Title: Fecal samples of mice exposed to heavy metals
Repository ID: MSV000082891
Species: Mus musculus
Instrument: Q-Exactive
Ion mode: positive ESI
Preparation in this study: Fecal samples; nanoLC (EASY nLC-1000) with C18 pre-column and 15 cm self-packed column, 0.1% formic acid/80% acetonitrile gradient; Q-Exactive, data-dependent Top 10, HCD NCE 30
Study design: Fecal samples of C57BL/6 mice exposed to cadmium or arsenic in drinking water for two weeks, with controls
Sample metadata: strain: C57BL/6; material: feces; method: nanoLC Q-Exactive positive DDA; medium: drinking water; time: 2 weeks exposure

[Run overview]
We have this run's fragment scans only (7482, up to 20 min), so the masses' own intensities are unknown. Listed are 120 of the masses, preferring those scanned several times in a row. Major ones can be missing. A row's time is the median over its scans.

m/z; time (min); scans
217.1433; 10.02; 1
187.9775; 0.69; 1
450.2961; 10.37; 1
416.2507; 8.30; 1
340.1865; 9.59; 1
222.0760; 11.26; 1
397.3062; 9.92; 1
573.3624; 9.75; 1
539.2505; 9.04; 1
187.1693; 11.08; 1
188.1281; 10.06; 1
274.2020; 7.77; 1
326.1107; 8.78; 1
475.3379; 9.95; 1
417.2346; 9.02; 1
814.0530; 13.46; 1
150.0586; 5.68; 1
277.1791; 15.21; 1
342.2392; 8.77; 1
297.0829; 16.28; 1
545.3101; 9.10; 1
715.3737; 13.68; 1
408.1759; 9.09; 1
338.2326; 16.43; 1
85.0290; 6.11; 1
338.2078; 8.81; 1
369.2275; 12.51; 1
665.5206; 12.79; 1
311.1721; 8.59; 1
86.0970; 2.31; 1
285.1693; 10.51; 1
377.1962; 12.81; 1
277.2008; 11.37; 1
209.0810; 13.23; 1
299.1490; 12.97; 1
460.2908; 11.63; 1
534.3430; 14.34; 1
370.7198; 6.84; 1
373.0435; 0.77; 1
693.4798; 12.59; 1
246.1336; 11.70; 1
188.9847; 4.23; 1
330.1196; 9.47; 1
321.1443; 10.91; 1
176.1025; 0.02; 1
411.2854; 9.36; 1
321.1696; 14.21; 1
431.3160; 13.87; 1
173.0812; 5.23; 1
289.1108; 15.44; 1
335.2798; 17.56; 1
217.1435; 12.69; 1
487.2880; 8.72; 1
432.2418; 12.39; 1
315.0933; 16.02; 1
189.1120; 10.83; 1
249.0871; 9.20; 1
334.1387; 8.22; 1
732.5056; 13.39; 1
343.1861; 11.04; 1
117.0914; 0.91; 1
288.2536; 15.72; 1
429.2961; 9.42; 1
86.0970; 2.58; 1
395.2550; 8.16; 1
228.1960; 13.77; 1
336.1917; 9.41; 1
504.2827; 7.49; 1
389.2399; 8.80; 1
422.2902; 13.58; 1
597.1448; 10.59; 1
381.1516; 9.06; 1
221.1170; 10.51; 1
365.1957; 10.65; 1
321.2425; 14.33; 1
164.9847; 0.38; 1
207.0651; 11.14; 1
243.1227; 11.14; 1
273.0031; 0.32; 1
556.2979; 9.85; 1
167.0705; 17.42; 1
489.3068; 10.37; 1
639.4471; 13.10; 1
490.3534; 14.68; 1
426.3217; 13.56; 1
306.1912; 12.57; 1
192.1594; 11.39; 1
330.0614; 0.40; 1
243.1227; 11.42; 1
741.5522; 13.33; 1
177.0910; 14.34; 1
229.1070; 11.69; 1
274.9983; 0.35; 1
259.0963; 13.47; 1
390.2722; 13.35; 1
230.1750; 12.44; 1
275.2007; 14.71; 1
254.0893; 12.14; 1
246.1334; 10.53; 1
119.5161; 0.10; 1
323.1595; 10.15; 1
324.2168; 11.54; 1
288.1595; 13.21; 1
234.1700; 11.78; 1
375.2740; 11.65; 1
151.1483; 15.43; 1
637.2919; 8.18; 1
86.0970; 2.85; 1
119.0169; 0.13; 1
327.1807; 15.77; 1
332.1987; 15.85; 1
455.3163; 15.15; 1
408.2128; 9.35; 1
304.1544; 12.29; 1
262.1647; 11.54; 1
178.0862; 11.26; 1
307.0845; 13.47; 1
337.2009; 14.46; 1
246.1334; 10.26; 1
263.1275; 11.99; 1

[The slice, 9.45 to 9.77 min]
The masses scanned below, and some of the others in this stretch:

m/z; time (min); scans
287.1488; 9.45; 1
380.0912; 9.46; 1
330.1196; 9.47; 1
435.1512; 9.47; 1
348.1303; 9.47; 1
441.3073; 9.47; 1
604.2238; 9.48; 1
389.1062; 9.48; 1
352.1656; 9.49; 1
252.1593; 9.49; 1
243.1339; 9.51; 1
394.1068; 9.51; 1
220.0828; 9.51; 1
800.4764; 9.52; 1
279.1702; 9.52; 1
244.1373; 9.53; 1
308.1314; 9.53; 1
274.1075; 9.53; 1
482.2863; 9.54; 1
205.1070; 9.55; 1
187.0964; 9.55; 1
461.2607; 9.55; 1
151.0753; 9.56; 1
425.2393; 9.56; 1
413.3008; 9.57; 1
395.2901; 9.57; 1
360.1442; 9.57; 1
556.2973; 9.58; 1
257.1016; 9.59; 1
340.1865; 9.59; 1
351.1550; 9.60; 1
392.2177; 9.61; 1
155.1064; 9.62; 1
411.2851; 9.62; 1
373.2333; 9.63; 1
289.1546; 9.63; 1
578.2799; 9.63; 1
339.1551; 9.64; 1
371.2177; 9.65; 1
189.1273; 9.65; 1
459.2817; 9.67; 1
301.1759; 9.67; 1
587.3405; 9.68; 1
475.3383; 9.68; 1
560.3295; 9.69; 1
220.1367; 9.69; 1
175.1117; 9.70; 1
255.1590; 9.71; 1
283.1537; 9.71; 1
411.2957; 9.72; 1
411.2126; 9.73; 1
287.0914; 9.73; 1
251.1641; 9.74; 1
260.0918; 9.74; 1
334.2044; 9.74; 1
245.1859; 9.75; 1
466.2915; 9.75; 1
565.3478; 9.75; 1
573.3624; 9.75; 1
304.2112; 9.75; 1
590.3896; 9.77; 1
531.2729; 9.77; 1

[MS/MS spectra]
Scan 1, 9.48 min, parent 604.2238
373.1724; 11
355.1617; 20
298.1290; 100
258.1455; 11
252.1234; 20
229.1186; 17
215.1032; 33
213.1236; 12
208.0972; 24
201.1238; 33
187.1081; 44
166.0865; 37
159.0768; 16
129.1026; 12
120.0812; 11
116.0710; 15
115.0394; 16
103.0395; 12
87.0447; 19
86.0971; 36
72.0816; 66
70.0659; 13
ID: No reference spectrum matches. No confident formula. Low-mass fragments fit 159.0768 C6H11N2O3+, 120.0812 C8H10N+, 116.0710 C5H10NO2+, 115.0394 C5H7O3+, 103.0395 C4H7O3+, 87.0447 C4H7O2+, 86.0971 C5H12N+, 72.0816 C4H10N+, 70.0659 C4H8N+. Possible markers: 86.0971 (leucine or isoleucine immonium).

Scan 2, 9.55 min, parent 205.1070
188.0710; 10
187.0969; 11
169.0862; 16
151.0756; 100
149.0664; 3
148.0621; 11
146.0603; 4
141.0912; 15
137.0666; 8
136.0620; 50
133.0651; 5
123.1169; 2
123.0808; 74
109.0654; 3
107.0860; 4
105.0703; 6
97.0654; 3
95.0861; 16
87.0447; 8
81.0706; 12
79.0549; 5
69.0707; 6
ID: C9H17O5+; most likely C9H16O5 as [M+H]+. No structure assigned.
Peaks: 69.0707 C5H9+ loss of C4H8O5; 79.0549 C6H7+; 81.0706 C6H9+ loss of C3H8O5; 87.0447 C4H7O2+ loss of C5H10O3; 95.0861 C7H11+ loss of C2H6O5; 105.0703 C8H9+; 123.0808 C8H11O+; 133.0651 C9H9O+; 141.0912 C8H13O2+ loss of CH2O2 + H2O; 151.0756 C9H11O2+ loss of 3 H2O; 169.0862 C9H13O3+ loss of 2 H2O; 187.0969 C9H15O4+ loss of H2O

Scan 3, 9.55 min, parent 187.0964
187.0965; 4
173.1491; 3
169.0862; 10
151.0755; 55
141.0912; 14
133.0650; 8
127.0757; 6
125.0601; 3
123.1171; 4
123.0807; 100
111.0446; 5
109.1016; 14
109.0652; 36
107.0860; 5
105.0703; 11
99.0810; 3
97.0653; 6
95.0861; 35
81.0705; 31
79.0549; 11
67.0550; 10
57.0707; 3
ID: Appears at about the same time as scan 2, and the two masses fit one molecule, C9H16O5, as [M+H]+ there and [M+H-H2O]+ here. That would make the ion C9H15O4+.
Peaks: 79.0549 C6H7+ loss of C3H8O4; 81.0705 C6H9+ loss of C3H6O4; 95.0861 C7H11+ loss of C2H4O4; 99.0810 C6H11O+ loss of C3H4O3; 105.0703 C8H9+; 109.0652 C7H9O+ loss of C2H6O3; 111.0446 C6H7O2+ loss of C3H8O2; 123.0807 C8H11O+ loss of CH2O2 + H2O; 127.0757 C7H11O2+ loss of C2H4O2; 141.0912 C8H13O2+ loss of CH2O2; 151.0755 C9H11O2+ loss of 2 H2O; 169.0862 C9H13O3+ loss of H2O; 187.0965 C9H15O4+ precursor

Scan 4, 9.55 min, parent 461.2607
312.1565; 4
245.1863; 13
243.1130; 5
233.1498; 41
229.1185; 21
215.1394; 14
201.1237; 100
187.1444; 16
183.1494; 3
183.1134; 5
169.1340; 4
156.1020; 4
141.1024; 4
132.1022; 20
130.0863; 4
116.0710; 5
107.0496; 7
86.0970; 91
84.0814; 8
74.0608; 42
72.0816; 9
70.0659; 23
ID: C20H37N4O8+; most likely C20H36N4O8 as [M+H]+. No structure assigned.
Peaks: 70.0659 C4H8N+; 72.0816 C4H10N+; 74.0608 C3H8NO+; 84.0814 C5H10N+; 86.0970 C5H12N+; 107.0496 C7H7O+; 116.0710 C5H10NO2+; 130.0863 C6H12NO2+; 132.1022 C6H14NO2+; 141.1024 C7H13N2O+; 156.1020 C8H14NO2+; 183.1134 C9H15N2O2+; 187.1444 C9H19N2O2+; 201.1237 C9H17N2O3+; 215.1394 C10H19N2O3+; 229.1185 C10H17N2O4+; 233.1498 C10H21N2O4+; 243.1130 C14H15N2O2+; 245.1863 C12H25N2O3+
Candidates for C20H36N4O8 [M+H]+, with the chance of each: 8% CC(C)CC(NC(=O)C(NC(=O)C(NC(=O)C(N)CCC(=O)O)C(C)C)C(C)O)C(=O)O (in silico); 3% CCC(C)C(NC(=O)C(NC(=O)C(NC(=O)C(N)CCC(=O)O)C(C)C)C(C)O)C(=O)O (in silico); 89% none of these

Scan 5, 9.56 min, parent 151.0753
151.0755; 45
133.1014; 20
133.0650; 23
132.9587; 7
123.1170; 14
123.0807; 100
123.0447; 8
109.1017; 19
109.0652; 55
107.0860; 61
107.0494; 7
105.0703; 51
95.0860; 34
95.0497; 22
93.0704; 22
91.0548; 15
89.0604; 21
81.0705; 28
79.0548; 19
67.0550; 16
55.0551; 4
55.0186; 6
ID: The ion is C9H11O2+.
Peaks: 55.0186 C3H3O+ loss of C6H8O; 55.0551 C4H7+ loss of C5H4O2; 67.0550 C5H7+ loss of C4H4O2; 79.0548 C6H7+ loss of C3H4O2; 81.0705 C6H9+ loss of C3H2O2; 91.0548 C7H7+ loss of C2H4O2; 93.0704 C7H9+ loss of C2H2O2; 95.0497 C6H7O+ loss of C3H4O; 95.0860 C7H11+ loss of C2O2; 105.0703 C8H9+ loss of CH2O2; 107.0494 C7H7O+ loss of C2H4O; 107.0860 C8H11+ loss of CO2; 109.0652 C7H9O+ loss of C2H2O; 123.0447 C7H7O2+ loss of C2H4; 123.0807 C8H11O+ loss of CO; 133.0650 C9H9O+ loss of H2O; 151.0755 C9H11O2+ precursor

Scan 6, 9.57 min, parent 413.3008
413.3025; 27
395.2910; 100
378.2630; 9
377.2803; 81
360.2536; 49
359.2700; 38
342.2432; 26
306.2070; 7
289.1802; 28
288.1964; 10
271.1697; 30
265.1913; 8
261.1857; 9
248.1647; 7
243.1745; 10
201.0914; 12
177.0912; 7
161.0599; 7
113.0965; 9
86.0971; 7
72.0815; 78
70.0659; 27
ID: C22H41N2O5+; most likely C22H40N2O5 as [M+H]+. No structure assigned.
Peaks: 70.0659 C4H8N+; 72.0815 C4H10N+; 86.0971 C5H12N+; 113.0965 C7H13O+; 161.0599 C10H9O2+; 177.0912 C11H13O2+; 201.0914 C13H13O2+; 265.1913 C15H25N2O2+ loss of C7H16O3; 342.2432 C22H32NO2+; 359.2700 C22H35N2O2+ loss of 3 H2O; 360.2536 C22H34NO3+ loss of 2 H2O + NH3; 377.2803 C22H37N2O3+ loss of 2 H2O; 395.2910 C22H39N2O4+ loss of H2O; 413.3025 C22H41N2O5+ precursor

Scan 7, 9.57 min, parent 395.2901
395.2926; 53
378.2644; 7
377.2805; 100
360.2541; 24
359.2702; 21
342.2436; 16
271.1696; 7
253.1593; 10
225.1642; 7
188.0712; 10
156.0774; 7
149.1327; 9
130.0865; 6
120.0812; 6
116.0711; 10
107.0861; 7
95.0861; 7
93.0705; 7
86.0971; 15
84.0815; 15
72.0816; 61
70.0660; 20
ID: Elutes with scan 6, and together they fit one molecule, C22H40N2O5, as [M+H]+ there and [M+H-H2O]+ here. So this ion is probably C22H39N2O4+.
Peaks: 70.0660 C4H8N+; 72.0816 C4H10N+; 84.0815 C5H10N+; 86.0971 C5H12N+; 93.0705 C7H9+; 95.0861 C7H11+; 107.0861 C8H11+; 116.0711 C5H10NO2+; 120.0812 C8H10N+; 130.0865 C6H12NO2+; 149.1327 C11H17+; 188.0712 C11H10NO2+; 342.2436 C22H32NO2+ loss of 2 H2O + NH3; 359.2702 C22H35N2O2+ loss of 2 H2O; 360.2541 C22H34NO3+ loss of H2O + NH3; 377.2805 C22H37N2O3+ loss of H2O; 378.2644 C22H36NO4+ loss of NH3; 395.2926 C22H39N2O4+ precursor

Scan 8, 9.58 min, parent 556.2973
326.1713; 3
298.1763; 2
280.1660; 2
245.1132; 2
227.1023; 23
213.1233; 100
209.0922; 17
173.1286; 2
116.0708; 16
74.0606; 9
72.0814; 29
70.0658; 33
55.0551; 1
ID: The ion is C25H42N5O9+. Class: Polypeptides.
Peaks: 70.0658 C4H8N+; 72.0814 C4H10N+; 74.0606 C3H8NO+; 116.0708 C5H10NO2+; 209.0922 C10H13N2O3+; 213.1233 C10H17N2O3+

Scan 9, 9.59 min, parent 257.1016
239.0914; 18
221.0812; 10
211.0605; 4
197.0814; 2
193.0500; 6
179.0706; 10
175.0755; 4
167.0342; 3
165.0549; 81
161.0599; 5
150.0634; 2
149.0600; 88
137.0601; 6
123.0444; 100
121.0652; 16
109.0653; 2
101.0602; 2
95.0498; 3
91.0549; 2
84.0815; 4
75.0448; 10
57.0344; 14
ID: C12H17O6+; most likely C12H16O6 as [M+H]+. No structure assigned.
Peaks: 57.0344 C3H5O+; 75.0448 C3H7O2+ loss of C9H10O4; 121.0652 C8H9O+ loss of C4H8O5; 123.0444 C7H7O2+ loss of C5H10O4; 137.0601 C8H9O2+ loss of C4H8O4; 149.0600 C9H9O2+ loss of C3H8O4; 161.0599 C10H9O2+; 165.0549 C9H9O3+ loss of C3H8O3; 179.0706 C10H11O3+ loss of C2H6O3; 193.0500 C10H9O4+; 211.0605 C10H11O5+ loss of C2H6O; 221.0812 C12H13O4+ loss of 2 H2O; 239.0914 C12H15O5+ loss of H2O

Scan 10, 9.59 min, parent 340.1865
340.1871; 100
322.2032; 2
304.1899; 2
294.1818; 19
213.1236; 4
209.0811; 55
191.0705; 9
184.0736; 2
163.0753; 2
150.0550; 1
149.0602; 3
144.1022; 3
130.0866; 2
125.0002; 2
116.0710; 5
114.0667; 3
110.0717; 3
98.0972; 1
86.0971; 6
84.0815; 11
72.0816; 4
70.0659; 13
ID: Ion formula probably C16H26N3O5+.
Peaks: 70.0659 C4H8N+; 72.0816 C4H10N+; 84.0815 C5H10N+; 86.0971 C5H12N+; 110.0717 C5H8N3+; 114.0667 C4H8N3O+; 116.0710 C5H10NO2+; 144.1022 C7H14NO2+ loss of C9H12N2O3; 149.0602 C9H9O2+ loss of C7H17N3O3; 163.0753 C10H11O2+ loss of C6H15N3O3; 191.0705 C11H11O3+ loss of C5H15N3O2; 209.0811 C11H13O4+ loss of C5H13N3O; 213.1236 C10H17N2O3+ loss of C6H9NO2; 294.1818 C15H24N3O3+ loss of CH2O2; 340.1871 C16H26N3O5+ precursor

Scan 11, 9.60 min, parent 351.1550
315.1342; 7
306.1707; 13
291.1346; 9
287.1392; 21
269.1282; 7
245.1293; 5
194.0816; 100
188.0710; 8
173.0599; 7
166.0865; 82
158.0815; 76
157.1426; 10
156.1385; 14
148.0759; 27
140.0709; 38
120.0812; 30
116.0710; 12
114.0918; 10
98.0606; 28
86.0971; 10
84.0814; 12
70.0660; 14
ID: C17H23N2O6+; most likely C17H22N2O6 as [M+H]+. No structure assigned. Class: Carboxylic acids and derivatives.
Peaks: 70.0660 C4H8N+; 84.0814 C5H10N+; 86.0971 C5H12N+; 98.0606 C5H8NO+; 114.0918 C6H12NO+; 116.0710 C5H10NO2+; 120.0812 C8H10N+; 140.0709 C7H10NO2+; 148.0759 C9H10NO+; 156.1385 C9H18NO+ loss of C8H5NO5; 158.0815 C7H12NO3+ loss of C10H11NO3; 166.0865 C9H12NO2+ loss of C8H11NO4; 173.0599 C11H9O2+ loss of C6H14N2O4; 188.0710 C11H10NO2+ loss of C6H13NO4; 194.0816 C10H12NO3+ loss of C7H11NO3; 245.1293 C14H17N2O2+ loss of C3H6O4; 269.1282 C16H17N2O2+; 287.1392 C16H19N2O3+ loss of CH2O2 + H2O; 291.1346 C15H19N2O4+ loss of C2H4O2; 315.1342 C17H19N2O4+ loss of 2 H2O
Candidates for C17H22N2O6 [M+H]+, with the chance of each: 13% CC(=O)C(C)NC(CC(=O)O)C(=O)NC(Cc1ccccc1)C(=O)O (in silico); 87% none of these

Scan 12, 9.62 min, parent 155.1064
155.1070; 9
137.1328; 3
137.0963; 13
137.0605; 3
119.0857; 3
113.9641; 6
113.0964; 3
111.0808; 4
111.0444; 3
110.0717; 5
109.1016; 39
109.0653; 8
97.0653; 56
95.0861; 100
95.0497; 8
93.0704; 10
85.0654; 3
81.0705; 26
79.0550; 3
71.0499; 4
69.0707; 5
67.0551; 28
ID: C9H15O2+; most likely C9H14O2 as [M+H]+. No structure assigned.
Peaks: 67.0551 C5H7+ loss of C4H8O2; 69.0707 C5H9+ loss of C4H6O2; 71.0499 C4H7O+ loss of C5H8O; 81.0705 C6H9+ loss of C3H6O2; 93.0704 C7H9+ loss of C2H6O2; 95.0497 C6H7O+ loss of C3H8O; 95.0861 C7H11+ loss of C2H4O2; 97.0653 C6H9O+ loss of C3H6O; 109.0653 C7H9O+ loss of C2H6O; 109.1016 C8H13+ loss of CH2O2; 111.0808 C7H11O+ loss of C2H4O; 137.0963 C9H13O+ loss of H2O; 155.1070 C9H15O2+ precursor
Candidates for C9H14O2 [M+H]+, with the chance of each: 21% 5-pent-1-enyloxolan-2-one, CCCC=CC1CCC(=O)O1; 79% none of these

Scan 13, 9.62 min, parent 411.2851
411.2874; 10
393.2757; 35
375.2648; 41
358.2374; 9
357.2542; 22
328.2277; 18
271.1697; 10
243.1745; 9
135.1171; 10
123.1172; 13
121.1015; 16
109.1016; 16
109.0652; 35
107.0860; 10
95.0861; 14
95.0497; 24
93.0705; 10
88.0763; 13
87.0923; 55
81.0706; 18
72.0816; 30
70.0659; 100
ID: C22H39N2O5+; most likely C22H38N2O5 as [M+H]+. No structure assigned.
Peaks: 70.0659 C4H8N+; 72.0816 C4H10N+; 81.0706 C6H9+; 87.0923 C4H11N2+; 88.0763 C4H10NO+; 93.0705 C7H9+; 95.0497 C6H7O+; 95.0861 C7H11+; 107.0860 C8H11+; 109.0652 C7H9O+; 109.1016 C8H13+; 121.1015 C9H13+; 123.1172 C9H15+; 135.1171 C10H15+; 328.2277 C21H30NO2+; 357.2542 C22H33N2O2+ loss of 3 H2O; 358.2374 C22H32NO3+ loss of 2 H2O + NH3; 375.2648 C22H35N2O3+ loss of 2 H2O; 393.2757 C22H37N2O4+ loss of H2O; 411.2874 C22H39N2O5+ precursor

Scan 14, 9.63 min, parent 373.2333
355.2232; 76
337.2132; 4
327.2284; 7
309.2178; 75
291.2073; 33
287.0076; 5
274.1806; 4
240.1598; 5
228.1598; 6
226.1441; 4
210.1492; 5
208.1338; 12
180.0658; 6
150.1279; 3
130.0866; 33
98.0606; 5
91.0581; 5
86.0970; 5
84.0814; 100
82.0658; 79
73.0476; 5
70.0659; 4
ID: C18H33N2O6+; most likely C18H32N2O6 as [M+H]+. No structure assigned. Class: Carboxylic acids and derivatives.
Peaks: 82.0658 C5H8N+; 84.0814 C5H10N+; 86.0970 C5H12N+; 98.0606 C5H8NO+; 130.0866 C6H12NO2+; 180.0658 C9H10NO3+; 208.1338 C12H18NO2+ loss of C6H15NO4; 210.1492 C12H20NO2+ loss of C6H13NO4; 226.1441 C12H20NO3+ loss of C6H13NO3; 228.1598 C12H22NO3+ loss of C6H11NO3; 240.1598 C13H22NO3+ loss of C5H11NO3; 291.2073 C17H27N2O2+; 309.2178 C17H29N2O3+ loss of CH2O2 + H2O; 327.2284 C17H31N2O4+ loss of CH2O2; 337.2132 C18H29N2O4+ loss of 2 H2O; 355.2232 C18H31N2O5+ loss of H2O

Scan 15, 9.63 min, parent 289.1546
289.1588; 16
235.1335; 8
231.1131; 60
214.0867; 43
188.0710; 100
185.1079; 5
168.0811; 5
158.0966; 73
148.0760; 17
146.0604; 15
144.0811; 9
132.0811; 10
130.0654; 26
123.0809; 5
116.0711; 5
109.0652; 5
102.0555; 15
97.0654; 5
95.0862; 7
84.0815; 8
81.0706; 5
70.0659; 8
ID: Level 3: C16H20N2O3 | [M+H]+ | CC(=O)CC(C)NC(Cc1c[nH]c2ccccc12)C(=O)O or isomer.
Peaks: 70.0659 C4H8N+; 102.0555 C4H8NO2+ loss of C12H13NO; 116.0711 C5H10NO2+ loss of C11H11NO; 130.0654 C9H8N+ loss of C7H13NO3; 132.0811 C9H10N+ loss of C7H11NO3; 144.0811 C10H10N+ loss of C6H11NO3; 146.0604 C9H8NO+ loss of C7H13NO2; 158.0966 C11H12N+ loss of C5H9NO3; 168.0811 C12H10N+ loss of C4H11NO3; 185.1079 C12H13N2+ loss of C4H8O3; 188.0710 C11H10NO2+ loss of C5H11NO; 214.0867 C13H12NO2+ loss of C3H9NO; 231.1131 C13H15N2O2+ loss of C3H6O; 289.1588 C16H21N2O3+ precursor

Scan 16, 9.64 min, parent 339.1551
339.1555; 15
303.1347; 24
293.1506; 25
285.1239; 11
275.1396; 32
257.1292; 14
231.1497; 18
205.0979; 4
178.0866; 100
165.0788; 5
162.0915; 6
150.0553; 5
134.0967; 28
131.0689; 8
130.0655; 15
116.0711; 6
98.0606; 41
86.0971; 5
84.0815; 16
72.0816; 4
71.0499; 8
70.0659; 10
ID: C16H23N2O6+; most likely C16H22N2O6 as [M+H]+. No structure assigned. Class: Carboxylic acids and derivatives.
Peaks: 70.0659 C4H8N+; 71.0499 C4H7O+; 72.0816 C4H10N+; 84.0815 C5H10N+; 86.0971 C5H12N+; 98.0606 C5H8NO+; 116.0711 C5H10NO2+; 130.0655 C9H8N+; 134.0967 C9H12N+; 150.0553 C8H8NO2+ loss of C8H15NO4; 162.0915 C10H12NO+ loss of C6H11NO5; 178.0866 C10H12NO2+ loss of C6H11NO4; 205.0979 C11H13N2O2+ loss of C5H10O4; 231.1497 C14H19N2O+ loss of C2H4O5; 257.1292 C15H17N2O2+; 275.1396 C15H19N2O3+ loss of CH2O2 + H2O; 285.1239 C16H17N2O3+ loss of 3 H2O; 293.1506 C15H21N2O4+ loss of CH2O2; 303.1347 C16H19N2O4+ loss of 2 H2O; 339.1555 C16H23N2O6+ precursor

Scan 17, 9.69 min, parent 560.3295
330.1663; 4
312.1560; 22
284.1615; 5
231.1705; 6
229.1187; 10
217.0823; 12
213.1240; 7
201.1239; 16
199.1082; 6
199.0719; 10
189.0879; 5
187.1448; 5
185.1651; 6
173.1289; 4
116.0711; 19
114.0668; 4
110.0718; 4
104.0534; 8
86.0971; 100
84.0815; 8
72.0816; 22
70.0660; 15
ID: Ion formula probably C25H46N5O9+. This ion alone may not settle the call.
Peaks: 70.0660 C4H8N+; 72.0816 C4H10N+; 84.0815 C5H10N+; 86.0971 C5H12N+; 116.0711 C5H10NO2+; 185.1651 C10H21N2O+; 187.1448 C9H19N2O2+; 189.0879 C7H13N2O4+; 199.0719 C8H11N2O4+; 199.1082 C9H15N2O3+; 201.1239 C9H17N2O3+; 213.1240 C10H17N2O3+; 217.0823 C8H13N2O5+; 229.1187 C10H17N2O4+; 231.1705 C11H23N2O3+; 284.1615 C13H22N3O4+; 312.1560 C14H22N3O5+; 330.1663 C14H24N3O6+

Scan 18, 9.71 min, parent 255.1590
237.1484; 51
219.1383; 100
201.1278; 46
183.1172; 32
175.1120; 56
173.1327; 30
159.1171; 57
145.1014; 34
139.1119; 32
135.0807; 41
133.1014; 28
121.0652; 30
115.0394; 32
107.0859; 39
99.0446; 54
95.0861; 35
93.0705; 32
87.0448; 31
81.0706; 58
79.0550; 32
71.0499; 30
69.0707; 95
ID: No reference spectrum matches. No confident formula. Losses from the precursor: H2O to 237.1484, 2 H2O to 219.1383, 3 H2O to 201.1278. Low-mass fragments fit 133.1014 C10H13+, 115.0394 C5H7O3+, 107.0859 C8H11+, 99.0446 C5H7O2+, 95.0861 C7H11+, 93.0705 C7H9+, 87.0448 C4H7O2+, 81.0706 C6H9+, 79.0550 C6H7+, 71.0499 C4H7O+, 69.0707 C5H9+.

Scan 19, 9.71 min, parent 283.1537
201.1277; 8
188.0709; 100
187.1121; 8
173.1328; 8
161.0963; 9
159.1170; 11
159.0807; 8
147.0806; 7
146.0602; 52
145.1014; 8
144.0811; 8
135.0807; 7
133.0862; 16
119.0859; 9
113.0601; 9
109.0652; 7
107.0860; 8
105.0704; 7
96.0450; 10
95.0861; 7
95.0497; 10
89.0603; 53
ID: C15H23O5+; most likely C15H22O5 as [M+H]+. No structure assigned. Much of the strong signal is not assigned to this ion.

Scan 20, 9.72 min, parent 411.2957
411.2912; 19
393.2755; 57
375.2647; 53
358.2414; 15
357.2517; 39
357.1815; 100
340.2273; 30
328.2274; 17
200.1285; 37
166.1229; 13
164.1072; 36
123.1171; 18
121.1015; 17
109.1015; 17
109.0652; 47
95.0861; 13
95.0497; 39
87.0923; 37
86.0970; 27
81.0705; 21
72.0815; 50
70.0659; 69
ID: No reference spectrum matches. No confident formula. Low-mass fragments fit 123.1171 C9H15+, 121.1015 C9H13+, 109.1015 C8H13+, 95.0861 C7H11+, 95.0497 C6H7O+, 87.0923 C4H11N2+, 86.0970 C5H12N+, 81.0705 C6H9+, 72.0815 C4H10N+, 70.0659 C4H8N+. Possible markers: 86.0970 (leucine or isoleucine immonium), 70.0659 (proline immonium).

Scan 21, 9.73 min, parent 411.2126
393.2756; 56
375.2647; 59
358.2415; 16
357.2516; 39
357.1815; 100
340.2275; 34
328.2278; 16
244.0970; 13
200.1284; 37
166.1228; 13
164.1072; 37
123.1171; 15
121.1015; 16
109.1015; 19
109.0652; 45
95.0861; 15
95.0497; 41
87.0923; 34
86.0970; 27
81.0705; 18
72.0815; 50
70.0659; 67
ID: C20H31N2O7+; most likely C20H30N2O7 as [M+H]+. No structure assigned. This scan alone may not settle the call.
Peaks: 70.0659 C4H8N+; 72.0815 C4H10N+; 81.0705 C6H9+; 86.0970 C5H12N+; 87.0923 C4H11N2+; 95.0497 C6H7O+; 95.0861 C7H11+; 109.0652 C7H9O+; 109.1015 C8H13+; 121.1015 C9H13+; 123.1171 C9H15+; 164.1072 C10H14NO+; 166.1228 C10H16NO+; 200.1284 C10H18NO3+; 357.1815 C20H25N2O4+ loss of 3 H2O

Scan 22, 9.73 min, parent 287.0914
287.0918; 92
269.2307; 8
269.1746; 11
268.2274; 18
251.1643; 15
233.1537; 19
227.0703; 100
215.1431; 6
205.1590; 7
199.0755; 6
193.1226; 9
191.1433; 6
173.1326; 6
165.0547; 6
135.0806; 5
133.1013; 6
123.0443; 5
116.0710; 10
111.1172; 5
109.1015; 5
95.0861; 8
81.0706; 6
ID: Ion formula probably C16H15O5+.
Peaks: 81.0706 C6H9+; 123.0443 C7H7O2+ loss of C9H8O3; 135.0806 C9H11O+ loss of C7H4O4; 165.0547 C9H9O3+ loss of C7H6O2; 199.0755 C13H11O2+ loss of C3H4O3; 227.0703 C14H11O3+ loss of C2H4O2; 287.0918 C16H15O5+ precursor

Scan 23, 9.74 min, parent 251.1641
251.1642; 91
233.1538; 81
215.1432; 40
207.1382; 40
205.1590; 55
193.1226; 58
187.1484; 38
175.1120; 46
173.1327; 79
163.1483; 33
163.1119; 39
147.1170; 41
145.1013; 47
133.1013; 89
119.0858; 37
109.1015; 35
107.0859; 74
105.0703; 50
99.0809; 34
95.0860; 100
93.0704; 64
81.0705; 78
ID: C15H23O3+; most likely C15H22O3 as [M+H]+. No structure assigned.
Peaks: 81.0705 C6H9+ loss of C9H14O3; 93.0704 C7H9+ loss of C8H14O3; 95.0860 C7H11+ loss of C8H12O3; 99.0809 C6H11O+ loss of C9H12O2; 105.0703 C8H9+ loss of C7H14O3; 107.0859 C8H11+ loss of C7H12O3; 109.1015 C8H13+ loss of C7H10O3; 119.0858 C9H11+ loss of C6H12O3; 133.1013 C10H13+ loss of C5H10O3; 145.1013 C11H13+ loss of C4H10O3; 147.1170 C11H15+ loss of C4H8O3; 163.1119 C11H15O+ loss of C4H8O2; 163.1483 C12H19+ loss of C3H4O3; 173.1327 C13H17+ loss of C2H6O3; 175.1120 C12H15O+ loss of C3H8O2; 187.1484 C14H19+ loss of CH2O2 + H2O; 193.1226 C12H17O2+ loss of C3H6O; 205.1590 C14H21O+ loss of CH2O2; 207.1382 C13H19O2+ loss of C2H4O; 215.1432 C15H19O+ loss of 2 H2O; 233.1538 C15H21O2+ loss of H2O; 251.1642 C15H23O3+ precursor

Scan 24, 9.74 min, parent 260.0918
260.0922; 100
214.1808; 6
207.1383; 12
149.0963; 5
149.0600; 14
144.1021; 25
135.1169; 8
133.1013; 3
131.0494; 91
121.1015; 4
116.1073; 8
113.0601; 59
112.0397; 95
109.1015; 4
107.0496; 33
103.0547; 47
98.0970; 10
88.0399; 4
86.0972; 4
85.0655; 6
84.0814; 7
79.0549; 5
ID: The ion is C14H14NO4+. This scan alone may not settle the call.
Peaks: 79.0549 C6H7+ loss of C8H7NO4; 85.0655 C5H9O+ loss of C9H5NO3; 103.0547 C8H7+ loss of C6H7NO4; 107.0496 C7H7O+ loss of C7H7NO3; 112.0397 C5H6NO2+ loss of C9H8O2; 113.0601 C6H9O2+ loss of C8H5NO2; 131.0494 C9H7O+ loss of C5H7NO3; 149.0600 C9H9O2+ loss of C5H5NO2; 260.0922 C14H14NO4+ precursor

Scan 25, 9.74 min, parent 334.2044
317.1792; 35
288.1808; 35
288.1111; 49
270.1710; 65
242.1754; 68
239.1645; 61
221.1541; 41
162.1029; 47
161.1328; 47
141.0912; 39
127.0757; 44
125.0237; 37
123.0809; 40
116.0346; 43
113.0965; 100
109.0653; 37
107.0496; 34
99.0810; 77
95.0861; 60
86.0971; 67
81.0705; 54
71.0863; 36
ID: Ion formula probably C19H28NO4+.
Peaks: 71.0863 C5H11+; 81.0705 C6H9+; 86.0971 C5H12N+; 95.0861 C7H11+; 99.0810 C6H11O+; 107.0496 C7H7O+; 109.0653 C7H9O+; 113.0965 C7H13O+; 116.0346 C4H6NO3+; 123.0809 C8H11O+; 125.0237 C6H5O3+; 127.0757 C7H11O2+; 141.0912 C8H13O2+ loss of C11H15NO2; 161.1328 C12H17+ loss of C7H11NO4; 221.1541 C14H21O2+ loss of C5H7NO2; 239.1645 C14H23O3+ loss of C5H5NO; 242.1754 C13H24NO3+ loss of C6H4O; 270.1710 C14H24NO4+ loss of C5H4

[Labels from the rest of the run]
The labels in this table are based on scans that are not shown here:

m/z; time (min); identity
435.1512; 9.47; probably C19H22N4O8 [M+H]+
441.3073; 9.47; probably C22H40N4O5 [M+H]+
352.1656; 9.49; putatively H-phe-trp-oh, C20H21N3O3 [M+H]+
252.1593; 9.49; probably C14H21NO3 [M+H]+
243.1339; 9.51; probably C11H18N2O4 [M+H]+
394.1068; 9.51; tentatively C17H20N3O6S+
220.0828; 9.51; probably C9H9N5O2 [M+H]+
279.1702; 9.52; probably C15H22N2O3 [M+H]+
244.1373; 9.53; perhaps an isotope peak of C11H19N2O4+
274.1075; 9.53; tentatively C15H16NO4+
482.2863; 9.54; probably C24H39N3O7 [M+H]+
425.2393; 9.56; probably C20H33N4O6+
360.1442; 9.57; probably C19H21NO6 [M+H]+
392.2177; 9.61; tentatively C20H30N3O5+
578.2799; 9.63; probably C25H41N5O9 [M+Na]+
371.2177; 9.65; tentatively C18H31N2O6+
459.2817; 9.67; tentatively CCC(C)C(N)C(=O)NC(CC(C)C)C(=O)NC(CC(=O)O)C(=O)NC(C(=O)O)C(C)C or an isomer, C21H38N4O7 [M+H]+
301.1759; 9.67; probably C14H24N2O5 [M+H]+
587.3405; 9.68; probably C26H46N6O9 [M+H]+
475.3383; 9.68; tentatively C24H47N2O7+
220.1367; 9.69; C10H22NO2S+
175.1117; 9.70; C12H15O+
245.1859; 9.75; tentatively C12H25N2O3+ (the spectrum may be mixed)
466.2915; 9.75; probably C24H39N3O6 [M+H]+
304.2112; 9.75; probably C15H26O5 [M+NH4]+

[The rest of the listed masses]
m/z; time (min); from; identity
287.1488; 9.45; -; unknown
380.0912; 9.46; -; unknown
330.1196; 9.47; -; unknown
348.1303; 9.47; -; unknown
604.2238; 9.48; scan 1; unknown
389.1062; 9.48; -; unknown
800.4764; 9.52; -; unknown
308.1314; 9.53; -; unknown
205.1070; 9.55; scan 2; probably C9H16O5 [M+H]+
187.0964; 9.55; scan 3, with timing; probably [M+H-H2O]+ of the molecule that gives 205.1070 (C9H16O5)
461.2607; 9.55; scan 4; probably C20H36N4O8 [M+H]+
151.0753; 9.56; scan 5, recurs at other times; C9H11O2+ (perhaps background, or a peak's tail)
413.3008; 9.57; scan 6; probably C22H40N2O5 [M+H]+
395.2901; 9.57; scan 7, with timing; probably [M+H-H2O]+ of the molecule that gives 413.3008 (C22H40N2O5)
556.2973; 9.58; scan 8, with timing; probably [M+H]+ of the molecule that gives 578.2799 (C25H41N5O9)
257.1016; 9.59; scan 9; probably C12H16O6 [M+H]+
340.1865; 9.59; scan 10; tentatively C16H26N3O5+
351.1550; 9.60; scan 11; probably C17H22N2O6 [M+H]+
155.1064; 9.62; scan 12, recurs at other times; probably C9H14O2 [M+H]+ (perhaps background, or a peak's tail)
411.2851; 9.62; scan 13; probably C22H38N2O5 [M+H]+
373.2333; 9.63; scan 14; probably C18H32N2O6 [M+H]+
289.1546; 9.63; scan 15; tentatively CC(=O)CC(C)NC(Cc1c[nH]c2ccccc12)C(=O)O or an isomer, C16H20N2O3 [M+H]+
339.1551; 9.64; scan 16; probably C16H22N2O6 [M+H]+
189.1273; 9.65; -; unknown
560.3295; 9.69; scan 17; tentatively C25H46N5O9+
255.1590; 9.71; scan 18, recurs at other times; unknown (perhaps background, or a peak's tail)
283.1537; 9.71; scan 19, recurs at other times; probably C15H22O5 [M+H]+ (the spectrum may be mixed) (perhaps background, or a peak's tail)
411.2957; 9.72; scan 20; unknown
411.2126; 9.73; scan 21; probably C20H30N2O7 [M+H]+
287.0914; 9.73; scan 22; tentatively C16H15O5+
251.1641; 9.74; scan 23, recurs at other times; probably C15H22O3 [M+H]+ (perhaps background, or a peak's tail)
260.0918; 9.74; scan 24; probably C14H14NO4+
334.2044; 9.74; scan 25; tentatively C19H28NO4+
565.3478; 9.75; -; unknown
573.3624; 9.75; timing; probably [2M+H]+ of the molecule that gives 304.2112 (C15H26O5)
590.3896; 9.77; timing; probably [2M+NH4]+ of the molecule that gives 304.2112 (C15H26O5)
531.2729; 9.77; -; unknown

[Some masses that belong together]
- At 9.55 min, 2 masses probably come from one molecule, C9H16O5: 205.1070 [M+H]+ and 187.0964 [M+H-H2O]+.
- At 9.57 min, 2 masses probably come from one molecule, C22H40N2O5: 413.3008 [M+H]+ and 395.2901 [M+H-H2O]+.
- At 9.63 min, 2 masses probably come from one molecule, C25H41N5O9: 578.2799 [M+Na]+ and 556.2973 [M+H]+.
- At 9.75 min, 3 masses probably come from one molecule, C15H26O5: 304.2112 [M+NH4]+, 573.3624 [2M+H]+ and 590.3896 [2M+NH4]+.